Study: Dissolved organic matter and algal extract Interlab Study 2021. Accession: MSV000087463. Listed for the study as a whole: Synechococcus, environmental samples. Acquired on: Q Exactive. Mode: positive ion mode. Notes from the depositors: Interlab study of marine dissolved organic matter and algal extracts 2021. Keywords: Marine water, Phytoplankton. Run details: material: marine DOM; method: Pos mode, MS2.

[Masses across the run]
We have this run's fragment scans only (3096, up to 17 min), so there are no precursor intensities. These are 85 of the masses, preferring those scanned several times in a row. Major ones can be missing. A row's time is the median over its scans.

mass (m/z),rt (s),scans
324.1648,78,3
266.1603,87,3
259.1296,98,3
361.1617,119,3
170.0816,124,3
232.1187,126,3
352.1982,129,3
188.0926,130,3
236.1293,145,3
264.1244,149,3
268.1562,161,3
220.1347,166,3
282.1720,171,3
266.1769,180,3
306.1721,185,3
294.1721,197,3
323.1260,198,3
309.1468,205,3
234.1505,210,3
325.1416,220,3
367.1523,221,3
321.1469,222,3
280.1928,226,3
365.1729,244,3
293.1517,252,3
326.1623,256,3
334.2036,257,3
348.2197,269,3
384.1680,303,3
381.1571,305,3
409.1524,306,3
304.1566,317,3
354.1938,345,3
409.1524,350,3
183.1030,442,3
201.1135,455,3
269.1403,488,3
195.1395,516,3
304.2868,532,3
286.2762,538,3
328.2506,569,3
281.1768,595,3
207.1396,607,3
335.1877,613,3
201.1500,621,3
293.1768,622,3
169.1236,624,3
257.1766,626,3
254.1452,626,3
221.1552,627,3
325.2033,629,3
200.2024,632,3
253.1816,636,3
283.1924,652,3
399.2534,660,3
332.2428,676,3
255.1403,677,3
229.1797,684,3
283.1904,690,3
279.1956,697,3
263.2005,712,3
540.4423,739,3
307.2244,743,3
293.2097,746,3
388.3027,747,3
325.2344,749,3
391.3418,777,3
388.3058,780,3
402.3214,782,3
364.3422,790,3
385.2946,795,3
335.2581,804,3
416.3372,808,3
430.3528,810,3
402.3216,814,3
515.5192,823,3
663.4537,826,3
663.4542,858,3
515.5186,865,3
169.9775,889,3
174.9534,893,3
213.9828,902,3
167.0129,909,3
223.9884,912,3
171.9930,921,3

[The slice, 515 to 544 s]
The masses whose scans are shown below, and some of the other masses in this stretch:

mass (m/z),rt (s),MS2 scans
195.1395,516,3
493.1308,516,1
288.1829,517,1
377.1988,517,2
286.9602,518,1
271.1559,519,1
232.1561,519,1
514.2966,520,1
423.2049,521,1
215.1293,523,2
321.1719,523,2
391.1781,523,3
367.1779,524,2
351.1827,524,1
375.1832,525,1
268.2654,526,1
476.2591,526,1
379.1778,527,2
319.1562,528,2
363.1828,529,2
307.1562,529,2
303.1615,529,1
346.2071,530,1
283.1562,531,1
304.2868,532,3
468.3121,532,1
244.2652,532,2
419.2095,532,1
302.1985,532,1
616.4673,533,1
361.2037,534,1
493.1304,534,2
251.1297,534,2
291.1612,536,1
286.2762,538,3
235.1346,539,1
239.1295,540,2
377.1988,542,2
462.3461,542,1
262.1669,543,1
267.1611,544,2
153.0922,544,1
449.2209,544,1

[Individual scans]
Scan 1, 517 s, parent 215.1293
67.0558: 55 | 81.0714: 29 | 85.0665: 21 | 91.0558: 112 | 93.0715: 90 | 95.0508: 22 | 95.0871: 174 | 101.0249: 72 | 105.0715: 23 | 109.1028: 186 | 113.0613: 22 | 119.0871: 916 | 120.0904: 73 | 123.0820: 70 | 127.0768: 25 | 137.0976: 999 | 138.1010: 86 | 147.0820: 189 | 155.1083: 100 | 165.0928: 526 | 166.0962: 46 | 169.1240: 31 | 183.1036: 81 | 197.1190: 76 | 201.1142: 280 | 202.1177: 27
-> Level 3: related to the [M+H]+ ion of 10-Methoxy-10-oxodecanoic acid, COC(=O)CCCCCCCCC(=O)O, with -H2 (-2.0157 Da). Formula C11H18O4, [M+H]+. Suggests two fewer hydrogens (one more ring or double bond). The scaffold is a hypothesis.
Assigned peaks:
  201.1142 = C10H17O4+
  183.1036 = C10H15O3+
  169.1240 = C10H17O2+
  165.0928 = C10H13O2+
  147.0820 = C10H11O+
  137.0976 = C9H13O+
  119.0871 = C9H11+
  113.0613 = C6H9O2+
  109.1028 = C8H13+
  105.0715 = C8H9+
  95.0871 = C7H11+
  95.0508 = C6H7O+
  93.0715 = C7H9+
  91.0558 = C7H7+
  81.0714 = C6H9+
  67.0558 = C5H7+

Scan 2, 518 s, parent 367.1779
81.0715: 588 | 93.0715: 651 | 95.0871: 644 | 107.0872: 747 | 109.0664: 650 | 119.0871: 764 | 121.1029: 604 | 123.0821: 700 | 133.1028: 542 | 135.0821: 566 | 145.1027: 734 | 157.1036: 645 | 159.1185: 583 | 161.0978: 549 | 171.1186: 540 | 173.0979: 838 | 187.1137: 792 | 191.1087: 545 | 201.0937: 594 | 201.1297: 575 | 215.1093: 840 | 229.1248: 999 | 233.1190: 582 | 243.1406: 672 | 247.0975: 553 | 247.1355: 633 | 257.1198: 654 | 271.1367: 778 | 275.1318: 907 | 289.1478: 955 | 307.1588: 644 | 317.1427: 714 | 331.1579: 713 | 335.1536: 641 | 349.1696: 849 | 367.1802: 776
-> The ion is C19H27O7+. Estimated probability 1.00.
Assigned peaks:
  367.1802 = C19H27O7+ precursor
  349.1696 = C19H25O6+
  335.1536 = C18H23O6+
  331.1579 = C19H23O5+
  317.1427 = C18H21O5+
  307.1588 = C17H23O5+
  289.1478 = C17H21O4+
  275.1318 = C16H19O4+
  271.1367 = C17H19O3+
  257.1198 = C16H17O3+
  247.1355 = C15H19O3+
  243.1406 = C16H19O2+
  233.1190 = C14H17O3+
  229.1248 = C15H17O2+
  215.1093 = C14H15O2+
  201.1297 = C14H17O+
  201.0937 = C13H13O2+
  191.1087 = C12H15O2+
  187.1137 = C13H15O+
  173.0979 = C12H13O+
  171.1186 = C13H15+
  161.0978 = C11H13O+
  159.1185 = C12H15+
  157.1036 = C12H13+
  119.0871 = C9H11+
  109.0664 = C7H9O+
  107.0872 = C8H11+
  95.0871 = C7H11+
  93.0715 = C7H9+
  81.0715 = C6H9+

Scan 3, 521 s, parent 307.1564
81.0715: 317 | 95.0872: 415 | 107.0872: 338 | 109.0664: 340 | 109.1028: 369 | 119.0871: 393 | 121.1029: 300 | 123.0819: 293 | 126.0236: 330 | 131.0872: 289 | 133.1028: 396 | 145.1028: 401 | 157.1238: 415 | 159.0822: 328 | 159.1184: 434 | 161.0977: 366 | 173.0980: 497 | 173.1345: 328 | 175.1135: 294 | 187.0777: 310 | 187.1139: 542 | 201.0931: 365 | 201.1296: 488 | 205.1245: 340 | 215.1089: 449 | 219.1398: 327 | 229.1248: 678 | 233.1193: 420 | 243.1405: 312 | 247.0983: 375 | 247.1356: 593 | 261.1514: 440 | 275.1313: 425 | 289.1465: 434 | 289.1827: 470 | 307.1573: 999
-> The ion is C17H23O5+. Estimated probability 1.00.
Assigned peaks:
  307.1573 = C17H23O5+ precursor
  289.1465 = C17H21O4+
  275.1313 = C16H19O4+
  261.1514 = C16H21O3+
  247.1356 = C15H19O3+
  247.0983 = C14H15O4+
  243.1405 = C16H19O2+
  233.1193 = C14H17O3+
  229.1248 = C15H17O2+
  219.1398 = C14H19O2+
  215.1089 = C14H15O2+
  205.1245 = C13H17O2+
  201.1296 = C14H17O+
  201.0931 = C13H13O2+
  187.1139 = C13H15O+
  187.0777 = C12H11O2+
  175.1135 = C12H15O+
  173.1345 = C13H17+
  173.0980 = C12H13O+
  161.0977 = C11H13O+
  159.1184 = C12H15+
  159.0822 = C11H11O+
  157.1238 = C9H17O2+
  131.0872 = C10H11+
  119.0871 = C9H11+
  109.1028 = C8H13+
  109.0664 = C7H9O+
  107.0872 = C8H11+
  95.0872 = C7H11+
  81.0715 = C6H9+

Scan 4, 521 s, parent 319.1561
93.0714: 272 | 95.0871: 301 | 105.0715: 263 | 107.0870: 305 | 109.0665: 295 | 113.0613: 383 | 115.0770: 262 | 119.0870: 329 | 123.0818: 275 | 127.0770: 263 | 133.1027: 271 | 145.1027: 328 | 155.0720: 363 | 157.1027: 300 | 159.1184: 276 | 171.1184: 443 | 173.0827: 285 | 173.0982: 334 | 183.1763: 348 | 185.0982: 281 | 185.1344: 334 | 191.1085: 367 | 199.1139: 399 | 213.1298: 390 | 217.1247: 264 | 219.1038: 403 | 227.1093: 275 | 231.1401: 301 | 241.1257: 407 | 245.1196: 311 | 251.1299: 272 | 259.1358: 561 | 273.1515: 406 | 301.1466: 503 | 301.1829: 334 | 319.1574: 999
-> The ion is C18H23O5+. Estimated probability 0.97.
Assigned peaks:
  319.1574 = C18H23O5+ precursor
  301.1466 = C18H21O4+
  273.1515 = C17H21O3+
  259.1358 = C16H19O3+
  251.1299 = C14H19O4+
  245.1196 = C15H17O3+
  241.1257 = C16H17O2+
  231.1401 = C15H19O2+
  227.1093 = C15H15O2+
  219.1038 = C13H15O3+
  217.1247 = C14H17O2+
  213.1298 = C15H17O+
  199.1139 = C14H15O+
  191.1085 = C12H15O2+
  185.1344 = C14H17+
  185.0982 = C13H13O+
  173.0982 = C12H13O+
  173.0827 = C8H13O4+
  171.1184 = C13H15+
  159.1184 = C12H15+
  157.1027 = C12H13+
  155.0720 = C8H11O3+
  127.0770 = C7H11O2+
  119.0870 = C9H11+
  115.0770 = C6H11O2+
  113.0613 = C6H9O2+
  109.0665 = C7H9O+
  107.0870 = C8H11+
  105.0715 = C8H9+
  95.0871 = C7H11+
  93.0714 = C7H9+

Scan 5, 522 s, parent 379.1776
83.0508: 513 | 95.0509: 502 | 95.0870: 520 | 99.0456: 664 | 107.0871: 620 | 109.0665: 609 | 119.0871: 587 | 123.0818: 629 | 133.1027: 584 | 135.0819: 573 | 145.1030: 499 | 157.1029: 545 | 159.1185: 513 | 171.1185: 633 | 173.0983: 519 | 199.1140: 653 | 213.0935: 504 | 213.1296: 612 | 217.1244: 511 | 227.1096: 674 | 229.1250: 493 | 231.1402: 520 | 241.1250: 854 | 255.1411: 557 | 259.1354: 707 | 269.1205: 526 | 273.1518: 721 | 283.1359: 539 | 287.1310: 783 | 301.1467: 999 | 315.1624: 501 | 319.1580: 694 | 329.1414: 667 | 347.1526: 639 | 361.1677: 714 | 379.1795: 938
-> Likely formula C20H26O7 ([M+H]+, ion C20H27O7+). Estimated probability 0.86.
Assigned peaks:
  379.1795 = C20H27O7+ precursor
  361.1677 = C20H25O6+
  347.1526 = C19H23O6+
  329.1414 = C19H21O5+
  319.1580 = C18H23O5+
  315.1624 = C19H23O4+
  301.1467 = C18H21O4+
  287.1310 = C17H19O4+
  283.1359 = C18H19O3+
  273.1518 = C17H21O3+
  269.1205 = C17H17O3+
  259.1354 = C16H19O3+
  255.1411 = C17H19O2+
  241.1250 = C16H17O2+
  231.1402 = C15H19O2+
  229.1250 = C15H17O2+
  227.1096 = C15H15O2+
  217.1244 = C14H17O2+
  213.1296 = C15H17O+
  213.0935 = C14H13O2+
  199.1140 = C14H15O+
  173.0983 = C12H13O+
  171.1185 = C13H15+
  159.1185 = C12H15+
  157.1029 = C12H13+
  119.0871 = C9H11+
  109.0665 = C7H9O+
  107.0871 = C8H11+
  99.0456 = C5H7O2+
  95.0870 = C7H11+
  95.0509 = C6H7O+
  83.0508 = C5H7O+

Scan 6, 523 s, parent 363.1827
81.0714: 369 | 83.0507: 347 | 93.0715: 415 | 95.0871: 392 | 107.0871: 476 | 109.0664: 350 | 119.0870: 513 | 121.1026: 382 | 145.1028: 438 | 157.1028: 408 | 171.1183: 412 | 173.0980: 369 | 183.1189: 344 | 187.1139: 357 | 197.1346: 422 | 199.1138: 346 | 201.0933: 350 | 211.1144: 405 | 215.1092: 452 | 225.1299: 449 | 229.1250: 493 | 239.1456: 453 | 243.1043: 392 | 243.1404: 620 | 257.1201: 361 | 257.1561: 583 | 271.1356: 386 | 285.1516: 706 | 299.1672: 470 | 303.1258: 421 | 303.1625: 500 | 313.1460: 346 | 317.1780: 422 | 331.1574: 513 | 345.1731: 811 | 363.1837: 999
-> Likely formula C20H26O6 ([M+H]+, ion C20H27O6+). Estimated probability 0.88.
Assigned peaks:
  363.1837 = C20H27O6+ precursor
  345.1731 = C20H25O5+
  331.1574 = C19H23O5+
  317.1780 = C19H25O4+
  313.1460 = C19H21O4+
  303.1625 = C18H23O4+
  303.1258 = C17H19O5+
  299.1672 = C19H23O3+
  285.1516 = C18H21O3+
  271.1356 = C17H19O3+
  257.1561 = C17H21O2+
  257.1201 = C16H17O3+
  243.1404 = C16H19O2+
  243.1043 = C15H15O3+
  239.1456 = C17H19O+
  229.1250 = C15H17O2+
  225.1299 = C16H17O+
  215.1092 = C14H15O2+
  211.1144 = C15H15O+
  201.0933 = C13H13O2+
  199.1138 = C14H15O+
  197.1346 = C15H17+
  187.1139 = C13H15O+
  183.1189 = C14H15+
  173.0980 = C12H13O+
  171.1183 = C13H15+
  157.1028 = C12H13+
  119.0870 = C9H11+
  109.0664 = C7H9O+
  107.0871 = C8H11+
  95.0871 = C7H11+
  93.0715 = C7H9+
  83.0507 = C5H7O+
  81.0714 = C6H9+

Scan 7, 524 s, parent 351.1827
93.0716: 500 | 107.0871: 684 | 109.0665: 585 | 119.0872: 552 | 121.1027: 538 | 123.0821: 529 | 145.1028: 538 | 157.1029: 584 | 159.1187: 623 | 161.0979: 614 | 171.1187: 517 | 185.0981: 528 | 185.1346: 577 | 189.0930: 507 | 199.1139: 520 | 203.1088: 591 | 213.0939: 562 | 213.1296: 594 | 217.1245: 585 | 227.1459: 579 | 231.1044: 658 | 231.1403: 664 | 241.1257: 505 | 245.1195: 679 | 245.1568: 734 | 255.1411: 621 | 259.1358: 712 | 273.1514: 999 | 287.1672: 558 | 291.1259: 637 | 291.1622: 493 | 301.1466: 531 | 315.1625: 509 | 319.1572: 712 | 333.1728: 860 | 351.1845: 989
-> Likely formula C19H26O6 ([M+H]+, ion C19H27O6+). Estimated probability 0.89.
Assigned peaks:
  351.1845 = C19H27O6+ precursor
  333.1728 = C19H25O5+
  319.1572 = C18H23O5+
  315.1625 = C19H23O4+
  301.1466 = C18H21O4+
  291.1622 = C17H23O4+
  291.1259 = C16H19O5+
  287.1672 = C18H23O3+
  273.1514 = C17H21O3+
  259.1358 = C16H19O3+
  255.1411 = C17H19O2+
  245.1568 = C16H21O2+
  245.1195 = C15H17O3+
  241.1257 = C16H17O2+
  231.1403 = C15H19O2+
  231.1044 = C14H15O3+
  227.1459 = C16H19O+
  217.1245 = C14H17O2+
  213.1296 = C15H17O+
  203.1088 = C13H15O2+
  199.1139 = C14H15O+
  189.0930 = C12H13O2+
  185.1346 = C14H17+
  185.0981 = C13H13O+
  171.1187 = C13H15+
  161.0979 = C11H13O+
  159.1187 = C12H15+
  157.1029 = C12H13+
  119.0872 = C9H11+
  109.0665 = C7H9O+
  107.0871 = C8H11+
  93.0716 = C7H9+

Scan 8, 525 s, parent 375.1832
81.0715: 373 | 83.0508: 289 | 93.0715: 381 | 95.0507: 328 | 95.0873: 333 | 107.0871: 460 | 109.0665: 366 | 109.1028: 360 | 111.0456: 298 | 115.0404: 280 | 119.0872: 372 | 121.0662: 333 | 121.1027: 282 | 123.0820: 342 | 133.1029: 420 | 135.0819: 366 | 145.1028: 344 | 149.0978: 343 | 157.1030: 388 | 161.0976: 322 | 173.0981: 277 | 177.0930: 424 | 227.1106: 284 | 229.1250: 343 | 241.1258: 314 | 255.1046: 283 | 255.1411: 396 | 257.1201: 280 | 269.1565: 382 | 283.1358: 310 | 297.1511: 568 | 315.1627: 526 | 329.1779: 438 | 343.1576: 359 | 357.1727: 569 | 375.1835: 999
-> The ion is C21H27O6+. Estimated probability 1.00.
Assigned peaks:
  375.1835 = C21H27O6+ precursor
  357.1727 = C21H25O5+
  343.1576 = C20H23O5+
  329.1779 = C20H25O4+
  315.1627 = C19H23O4+
  297.1511 = C19H21O3+
  283.1358 = C18H19O3+
  269.1565 = C18H21O2+
  257.1201 = C16H17O3+
  255.1411 = C17H19O2+
  255.1046 = C16H15O3+
  241.1258 = C16H17O2+
  229.1250 = C15H17O2+
  177.0930 = C11H13O2+
  173.0981 = C12H13O+
  161.0976 = C11H13O+
  157.1030 = C12H13+
  149.0978 = C10H13O+
  121.0662 = C8H9O+
  119.0872 = C9H11+
  115.0404 = C5H7O3+
  111.0456 = C6H7O2+
  109.1028 = C8H13+
  109.0665 = C7H9O+
  107.0871 = C8H11+
  95.0873 = C7H11+
  95.0507 = C6H7O+
  93.0715 = C7H9+
  83.0508 = C5H7O+
  81.0715 = C6H9+

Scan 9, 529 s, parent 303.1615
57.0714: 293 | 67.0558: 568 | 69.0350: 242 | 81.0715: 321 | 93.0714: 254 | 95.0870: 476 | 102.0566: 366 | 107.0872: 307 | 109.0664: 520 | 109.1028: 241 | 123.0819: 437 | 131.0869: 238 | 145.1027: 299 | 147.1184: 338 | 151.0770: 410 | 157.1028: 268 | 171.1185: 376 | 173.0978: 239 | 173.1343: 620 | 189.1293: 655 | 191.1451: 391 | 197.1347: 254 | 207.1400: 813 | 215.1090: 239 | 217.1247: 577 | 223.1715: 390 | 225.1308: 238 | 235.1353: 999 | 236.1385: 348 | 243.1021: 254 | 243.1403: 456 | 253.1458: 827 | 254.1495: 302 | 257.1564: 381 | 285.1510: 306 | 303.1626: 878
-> The ion is C18H23O4+. Estimated probability 1.00.
Assigned peaks:
  303.1626 = C18H23O4+ precursor
  285.1510 = C18H21O3+
  257.1564 = C17H21O2+
  253.1458 = C14H21O4+
  243.1403 = C16H19O2+
  235.1353 = C14H19O3+
  225.1308 = C16H17O+
  217.1247 = C14H17O2+
  215.1090 = C14H15O2+
  207.1400 = C13H19O2+
  197.1347 = C15H17+
  191.1451 = C13H19O+
  189.1293 = C13H17O+
  173.1343 = C13H17+
  173.0978 = C12H13O+
  171.1185 = C13H15+
  157.1028 = C12H13+
  151.0770 = C9H11O2+
  147.1184 = C11H15+
  131.0869 = C10H11+
  109.1028 = C8H13+
  109.0664 = C7H9O+
  107.0872 = C8H11+
  95.0870 = C7H11+
  93.0714 = C7H9+
  81.0715 = C6H9+
  69.0350 = C4H5O+
  67.0558 = C5H7+
  57.0714 = C4H9+

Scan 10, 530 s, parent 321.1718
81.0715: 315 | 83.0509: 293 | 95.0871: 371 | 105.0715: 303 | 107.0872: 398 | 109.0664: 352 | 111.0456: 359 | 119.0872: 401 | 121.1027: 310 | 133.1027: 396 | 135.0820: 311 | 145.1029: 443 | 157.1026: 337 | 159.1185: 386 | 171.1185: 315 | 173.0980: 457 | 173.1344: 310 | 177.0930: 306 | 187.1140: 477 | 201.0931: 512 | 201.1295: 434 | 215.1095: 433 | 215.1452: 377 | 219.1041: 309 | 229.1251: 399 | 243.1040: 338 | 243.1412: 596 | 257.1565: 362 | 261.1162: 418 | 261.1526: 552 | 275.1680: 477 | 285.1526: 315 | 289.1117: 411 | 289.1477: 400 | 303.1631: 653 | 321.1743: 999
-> Likely formula C18H24O5 ([M+H]+, ion C18H25O5+). Estimated probability 0.86.
Assigned peaks:
  321.1743 = C18H25O5+ precursor
  303.1631 = C18H23O4+
  289.1477 = C17H21O4+
  285.1526 = C18H21O3+
  275.1680 = C17H23O3+
  261.1526 = C16H21O3+
  261.1162 = C15H17O4+
  257.1565 = C17H21O2+
  243.1412 = C16H19O2+
  243.1040 = C15H15O3+
  229.1251 = C15H17O2+
  219.1041 = C13H15O3+
  215.1452 = C15H19O+
  215.1095 = C14H15O2+
  201.1295 = C14H17O+
  201.0931 = C13H13O2+
  187.1140 = C13H15O+
  177.0930 = C11H13O2+
  173.1344 = C13H17+
  173.0980 = C12H13O+
  171.1185 = C13H15+
  159.1185 = C12H15+
  157.1026 = C12H13+
  119.0872 = C9H11+
  111.0456 = C6H7O2+
  109.0664 = C7H9O+
  107.0872 = C8H11+
  105.0715 = C8H9+
  95.0871 = C7H11+
  83.0509 = C5H7O+
  81.0715 = C6H9+

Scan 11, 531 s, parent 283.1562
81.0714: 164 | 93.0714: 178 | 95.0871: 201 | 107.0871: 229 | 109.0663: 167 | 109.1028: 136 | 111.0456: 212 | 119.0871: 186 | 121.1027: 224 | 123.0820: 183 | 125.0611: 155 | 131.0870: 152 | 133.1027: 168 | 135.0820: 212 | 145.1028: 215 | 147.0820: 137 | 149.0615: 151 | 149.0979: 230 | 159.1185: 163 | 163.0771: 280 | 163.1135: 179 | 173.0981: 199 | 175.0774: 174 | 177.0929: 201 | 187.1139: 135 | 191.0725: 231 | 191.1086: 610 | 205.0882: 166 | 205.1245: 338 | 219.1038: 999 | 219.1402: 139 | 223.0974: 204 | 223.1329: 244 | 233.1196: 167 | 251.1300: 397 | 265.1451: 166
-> The ion is C15H23O5+. Estimated probability 1.00.
Assigned peaks:
  265.1451 = C15H21O4+
  251.1300 = C14H19O4+
  233.1196 = C14H17O3+
  219.1402 = C14H19O2+
  219.1038 = C13H15O3+
  205.1245 = C13H17O2+
  205.0882 = C12H13O3+
  191.1086 = C12H15O2+
  187.1139 = C13H15O+
  177.0929 = C11H13O2+
  173.0981 = C12H13O+
  163.1135 = C11H15O+
  163.0771 = C10H11O2+
  159.1185 = C12H15+
  149.0979 = C10H13O+
  149.0615 = C9H9O2+
  147.0820 = C10H11O+
  131.0870 = C10H11+
  125.0611 = C7H9O2+
  119.0871 = C9H11+
  111.0456 = C6H7O2+
  109.1028 = C8H13+
  109.0663 = C7H9O+
  107.0871 = C8H11+
  95.0871 = C7H11+
  93.0714 = C7H9+
  81.0714 = C6H9+

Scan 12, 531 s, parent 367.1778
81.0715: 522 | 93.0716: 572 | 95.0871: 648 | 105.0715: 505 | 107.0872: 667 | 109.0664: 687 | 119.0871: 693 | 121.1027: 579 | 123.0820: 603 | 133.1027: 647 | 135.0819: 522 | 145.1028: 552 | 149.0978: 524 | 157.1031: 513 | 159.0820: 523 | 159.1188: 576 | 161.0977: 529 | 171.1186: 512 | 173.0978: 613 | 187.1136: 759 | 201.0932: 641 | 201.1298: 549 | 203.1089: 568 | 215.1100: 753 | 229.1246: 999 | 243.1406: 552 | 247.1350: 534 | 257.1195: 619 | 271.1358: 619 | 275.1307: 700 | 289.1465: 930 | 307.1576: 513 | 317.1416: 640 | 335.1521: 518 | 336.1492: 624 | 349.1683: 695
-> The ion is C19H27O7+. Estimated probability 1.00.
Assigned peaks:
  349.1683 = C19H25O6+
  335.1521 = C18H23O6+
  317.1416 = C18H21O5+
  307.1576 = C17H23O5+
  289.1465 = C17H21O4+
  275.1307 = C16H19O4+
  271.1358 = C17H19O3+
  257.1195 = C16H17O3+
  247.1350 = C15H19O3+
  243.1406 = C16H19O2+
  229.1246 = C15H17O2+
  215.1100 = C14H15O2+
  203.1089 = C13H15O2+
  201.1298 = C14H17O+
  201.0932 = C13H13O2+
  187.1136 = C13H15O+
  173.0978 = C12H13O+
  171.1186 = C13H15+
  161.0977 = C11H13O+
  159.1188 = C12H15+
  159.0820 = C11H11O+
  157.1031 = C12H13+
  149.0978 = C10H13O+
  119.0871 = C9H11+
  109.0664 = C7H9O+
  107.0872 = C8H11+
  105.0715 = C8H9+
  95.0871 = C7H11+
  93.0716 = C7H9+
  81.0715 = C6H9+

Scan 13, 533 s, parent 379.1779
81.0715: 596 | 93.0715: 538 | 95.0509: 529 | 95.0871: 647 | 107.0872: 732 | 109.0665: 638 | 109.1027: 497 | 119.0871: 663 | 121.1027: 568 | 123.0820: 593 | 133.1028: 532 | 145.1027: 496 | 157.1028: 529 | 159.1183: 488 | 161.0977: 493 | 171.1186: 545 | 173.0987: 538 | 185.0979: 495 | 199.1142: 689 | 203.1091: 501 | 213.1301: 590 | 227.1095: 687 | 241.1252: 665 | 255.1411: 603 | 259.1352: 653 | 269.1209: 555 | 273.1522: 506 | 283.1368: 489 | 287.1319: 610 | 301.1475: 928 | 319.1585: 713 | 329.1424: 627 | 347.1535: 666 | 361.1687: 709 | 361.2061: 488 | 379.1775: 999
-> Likely formula C20H26O7 ([M+H]+, ion C20H27O7+). Estimated probability 0.83.
Assigned peaks:
  379.1775 = C20H27O7+ precursor
  361.1687 = C20H25O6+
  347.1535 = C19H23O6+
  329.1424 = C19H21O5+
  319.1585 = C18H23O5+
  301.1475 = C18H21O4+
  287.1319 = C17H19O4+
  283.1368 = C18H19O3+
  273.1522 = C17H21O3+
  269.1209 = C17H17O3+
  259.1352 = C16H19O3+
  255.1411 = C17H19O2+
  241.1252 = C16H17O2+
  227.1095 = C15H15O2+
  213.1301 = C15H17O+
  203.1091 = C13H15O2+
  199.1142 = C14H15O+
  185.0979 = C13H13O+
  173.0987 = C12H13O+
  171.1186 = C13H15+
  161.0977 = C11H13O+
  159.1183 = C12H15+
  157.1028 = C12H13+
  119.0871 = C9H11+
  109.1027 = C8H13+
  109.0665 = C7H9O+
  107.0872 = C8H11+
  95.0871 = C7H11+
  95.0509 = C6H7O+
  93.0715 = C7H9+
  81.0715 = C6H9+

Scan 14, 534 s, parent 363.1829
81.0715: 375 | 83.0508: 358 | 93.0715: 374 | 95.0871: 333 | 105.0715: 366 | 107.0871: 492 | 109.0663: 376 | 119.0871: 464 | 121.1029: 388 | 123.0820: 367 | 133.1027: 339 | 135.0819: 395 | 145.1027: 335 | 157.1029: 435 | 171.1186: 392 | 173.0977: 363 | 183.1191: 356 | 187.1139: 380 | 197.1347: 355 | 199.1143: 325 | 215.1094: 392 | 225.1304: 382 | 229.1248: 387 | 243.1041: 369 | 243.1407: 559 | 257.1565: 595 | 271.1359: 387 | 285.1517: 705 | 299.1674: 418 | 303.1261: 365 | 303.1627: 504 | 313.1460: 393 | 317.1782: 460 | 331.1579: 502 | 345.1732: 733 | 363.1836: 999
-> Likely formula C20H26O6 ([M+H]+, ion C20H27O6+). Estimated probability 0.87.
Assigned peaks:
  363.1836 = C20H27O6+ precursor
  345.1732 = C20H25O5+
  331.1579 = C19H23O5+
  317.1782 = C19H25O4+
  313.1460 = C19H21O4+
  303.1627 = C18H23O4+
  303.1261 = C17H19O5+
  299.1674 = C19H23O3+
  285.1517 = C18H21O3+
  271.1359 = C17H19O3+
  257.1565 = C17H21O2+
  243.1407 = C16H19O2+
  243.1041 = C15H15O3+
  229.1248 = C15H17O2+
  225.1304 = C16H17O+
  215.1094 = C14H15O2+
  199.1143 = C14H15O+
  197.1347 = C15H17+
  187.1139 = C13H15O+
  183.1191 = C14H15+
  173.0977 = C12H13O+
  171.1186 = C13H15+
  157.1029 = C12H13+
  119.0871 = C9H11+
  109.0663 = C7H9O+
  107.0871 = C8H11+
  105.0715 = C8H9+
  95.0871 = C7H11+
  93.0715 = C7H9+
  83.0508 = C5H7O+
  81.0715 = C6H9+

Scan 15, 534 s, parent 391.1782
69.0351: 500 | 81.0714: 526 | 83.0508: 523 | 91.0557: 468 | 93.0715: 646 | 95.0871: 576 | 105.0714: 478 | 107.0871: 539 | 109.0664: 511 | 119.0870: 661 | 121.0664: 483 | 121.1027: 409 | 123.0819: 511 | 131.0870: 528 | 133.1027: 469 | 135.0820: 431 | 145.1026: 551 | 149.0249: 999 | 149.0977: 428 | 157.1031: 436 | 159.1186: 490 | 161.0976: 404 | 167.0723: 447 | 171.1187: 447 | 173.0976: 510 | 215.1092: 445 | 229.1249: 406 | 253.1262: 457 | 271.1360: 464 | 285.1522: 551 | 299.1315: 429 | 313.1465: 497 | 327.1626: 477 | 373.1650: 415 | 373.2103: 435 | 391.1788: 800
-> Likely formula C21H26O7 ([M+H]+, ion C21H27O7+). Estimated probability 0.83.
Assigned peaks:
  391.1788 = C21H27O7+ precursor
  327.1626 = C20H23O4+
  313.1465 = C19H21O4+
  299.1315 = C18H19O4+
  285.1522 = C18H21O3+
  271.1360 = C17H19O3+
  253.1262 = C17H17O2+
  229.1249 = C15H17O2+
  215.1092 = C14H15O2+
  173.0976 = C12H13O+
  171.1187 = C13H15+
  167.0723 = C9H11O3+
  161.0976 = C11H13O+
  159.1186 = C12H15+
  157.1031 = C12H13+
  149.0977 = C10H13O+
  149.0249 = C8H5O3+
  131.0870 = C10H11+
  121.0664 = C8H9O+
  119.0870 = C9H11+
  109.0664 = C7H9O+
  107.0871 = C8H11+
  105.0714 = C8H9+
  95.0871 = C7H11+
  93.0715 = C7H9+
  91.0557 = C7H7+
  83.0508 = C5H7O+
  81.0714 = C6H9+
  69.0351 = C4H5O+

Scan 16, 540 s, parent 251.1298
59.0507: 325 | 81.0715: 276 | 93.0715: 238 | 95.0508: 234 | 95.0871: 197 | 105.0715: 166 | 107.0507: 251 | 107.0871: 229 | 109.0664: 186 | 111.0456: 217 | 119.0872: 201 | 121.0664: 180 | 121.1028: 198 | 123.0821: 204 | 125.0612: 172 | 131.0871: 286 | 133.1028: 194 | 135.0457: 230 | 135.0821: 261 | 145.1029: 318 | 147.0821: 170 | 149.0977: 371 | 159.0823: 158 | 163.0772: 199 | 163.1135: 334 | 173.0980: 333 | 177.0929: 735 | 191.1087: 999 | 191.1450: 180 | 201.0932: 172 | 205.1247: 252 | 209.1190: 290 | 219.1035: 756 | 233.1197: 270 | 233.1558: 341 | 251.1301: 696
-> The ion is C14H19O4+. Estimated probability 1.00.
Assigned peaks:
  251.1301 = C14H19O4+ precursor
  233.1197 = C14H17O3+
  219.1035 = C13H15O3+
  209.1190 = C12H17O3+
  205.1247 = C13H17O2+
  201.0932 = C13H13O2+
  191.1087 = C12H15O2+
  177.0929 = C11H13O2+
  173.0980 = C12H13O+
  163.1135 = C11H15O+
  163.0772 = C10H11O2+
  159.0823 = C11H11O+
  149.0977 = C10H13O+
  147.0821 = C10H11O+
  135.0457 = C8H7O2+
  131.0871 = C10H11+
  125.0612 = C7H9O2+
  121.0664 = C8H9O+
  119.0872 = C9H11+
  111.0456 = C6H7O2+
  109.0664 = C7H9O+
  107.0871 = C8H11+
  107.0507 = C7H7O+
  105.0715 = C8H9+
  95.0871 = C7H11+
  95.0508 = C6H7O+
  93.0715 = C7H9+
  81.0715 = C6H9+
  59.0507 = C3H7O+

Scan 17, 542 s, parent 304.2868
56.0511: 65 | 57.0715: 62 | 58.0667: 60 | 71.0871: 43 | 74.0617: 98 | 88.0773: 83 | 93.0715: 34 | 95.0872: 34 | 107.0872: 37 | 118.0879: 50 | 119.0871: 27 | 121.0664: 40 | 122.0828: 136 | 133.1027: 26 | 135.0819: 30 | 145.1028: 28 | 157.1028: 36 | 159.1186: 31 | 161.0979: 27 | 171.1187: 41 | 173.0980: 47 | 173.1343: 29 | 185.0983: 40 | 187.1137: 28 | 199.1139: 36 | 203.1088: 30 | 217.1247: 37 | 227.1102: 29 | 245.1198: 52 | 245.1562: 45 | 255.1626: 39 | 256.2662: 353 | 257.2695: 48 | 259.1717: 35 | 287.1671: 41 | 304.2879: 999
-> The ion is C17H38NO3+. Estimated probability 0.90.
Assigned peaks:
  304.2879 = C17H38NO3+ precursor
  256.2662 = C16H34NO+
  122.0828 = C4H12NO3+
  119.0871 = C9H11+
  118.0879 = C5H12NO2+
  107.0872 = C8H11+
  95.0872 = C7H11+
  93.0715 = C7H9+
  88.0773 = C4H10NO+
  74.0617 = C3H8NO+
  71.0871 = C5H11+
  58.0667 = C3H8N+
  57.0715 = C4H9+
  56.0511 = C3H6N+

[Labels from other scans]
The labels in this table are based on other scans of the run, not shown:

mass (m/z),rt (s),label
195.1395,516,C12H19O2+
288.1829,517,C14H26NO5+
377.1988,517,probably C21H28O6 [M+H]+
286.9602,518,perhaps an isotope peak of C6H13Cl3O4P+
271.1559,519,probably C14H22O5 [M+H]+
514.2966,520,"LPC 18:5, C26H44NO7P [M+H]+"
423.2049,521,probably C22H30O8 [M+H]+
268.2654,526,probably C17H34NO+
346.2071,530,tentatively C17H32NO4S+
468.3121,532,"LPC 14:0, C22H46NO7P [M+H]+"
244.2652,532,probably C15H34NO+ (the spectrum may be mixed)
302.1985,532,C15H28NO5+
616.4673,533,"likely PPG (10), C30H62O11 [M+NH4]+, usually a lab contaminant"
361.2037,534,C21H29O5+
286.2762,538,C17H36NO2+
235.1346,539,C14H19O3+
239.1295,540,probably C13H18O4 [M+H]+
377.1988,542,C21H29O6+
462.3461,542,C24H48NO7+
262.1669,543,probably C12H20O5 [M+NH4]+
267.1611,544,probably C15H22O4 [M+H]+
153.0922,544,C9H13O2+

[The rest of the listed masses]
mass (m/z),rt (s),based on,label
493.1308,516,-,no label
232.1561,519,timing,probably [M+NH4]+ of the molecule that gives 215.1293 (C11H18O4)
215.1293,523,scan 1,probably C11H18O4 [M+H]+
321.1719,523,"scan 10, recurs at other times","probably C18H24O5 [M+H]+ (perhaps background, or a peak's tail)"
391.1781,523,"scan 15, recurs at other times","probably C21H26O7 [M+H]+ (perhaps background, or a peak's tail)"
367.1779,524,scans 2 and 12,C19H27O7+
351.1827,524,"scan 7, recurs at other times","probably C19H26O6 [M+H]+ (perhaps background, or a peak's tail)"
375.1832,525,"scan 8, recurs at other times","C21H27O6+ (perhaps background, or a peak's tail)"
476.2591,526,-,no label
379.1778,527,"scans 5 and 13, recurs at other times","probably C20H26O7 [M+H]+ (perhaps background, or a peak's tail)"
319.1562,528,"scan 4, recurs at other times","C18H23O5+ (perhaps background, or a peak's tail)"
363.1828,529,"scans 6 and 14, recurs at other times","probably C20H26O6 [M+H]+ (perhaps background, or a peak's tail)"
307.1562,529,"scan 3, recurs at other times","C17H23O5+ (perhaps background, or a peak's tail)"
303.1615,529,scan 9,C18H23O4+
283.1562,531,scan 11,C15H23O5+
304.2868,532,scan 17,C17H38NO3+
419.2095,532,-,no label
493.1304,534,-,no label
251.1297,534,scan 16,C14H19O4+
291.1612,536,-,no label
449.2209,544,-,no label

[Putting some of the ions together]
- At 523 s, 2 masses probably come from one molecule, C11H18O4: 215.1293 [M+H]+ and 232.1561 [M+NH4]+.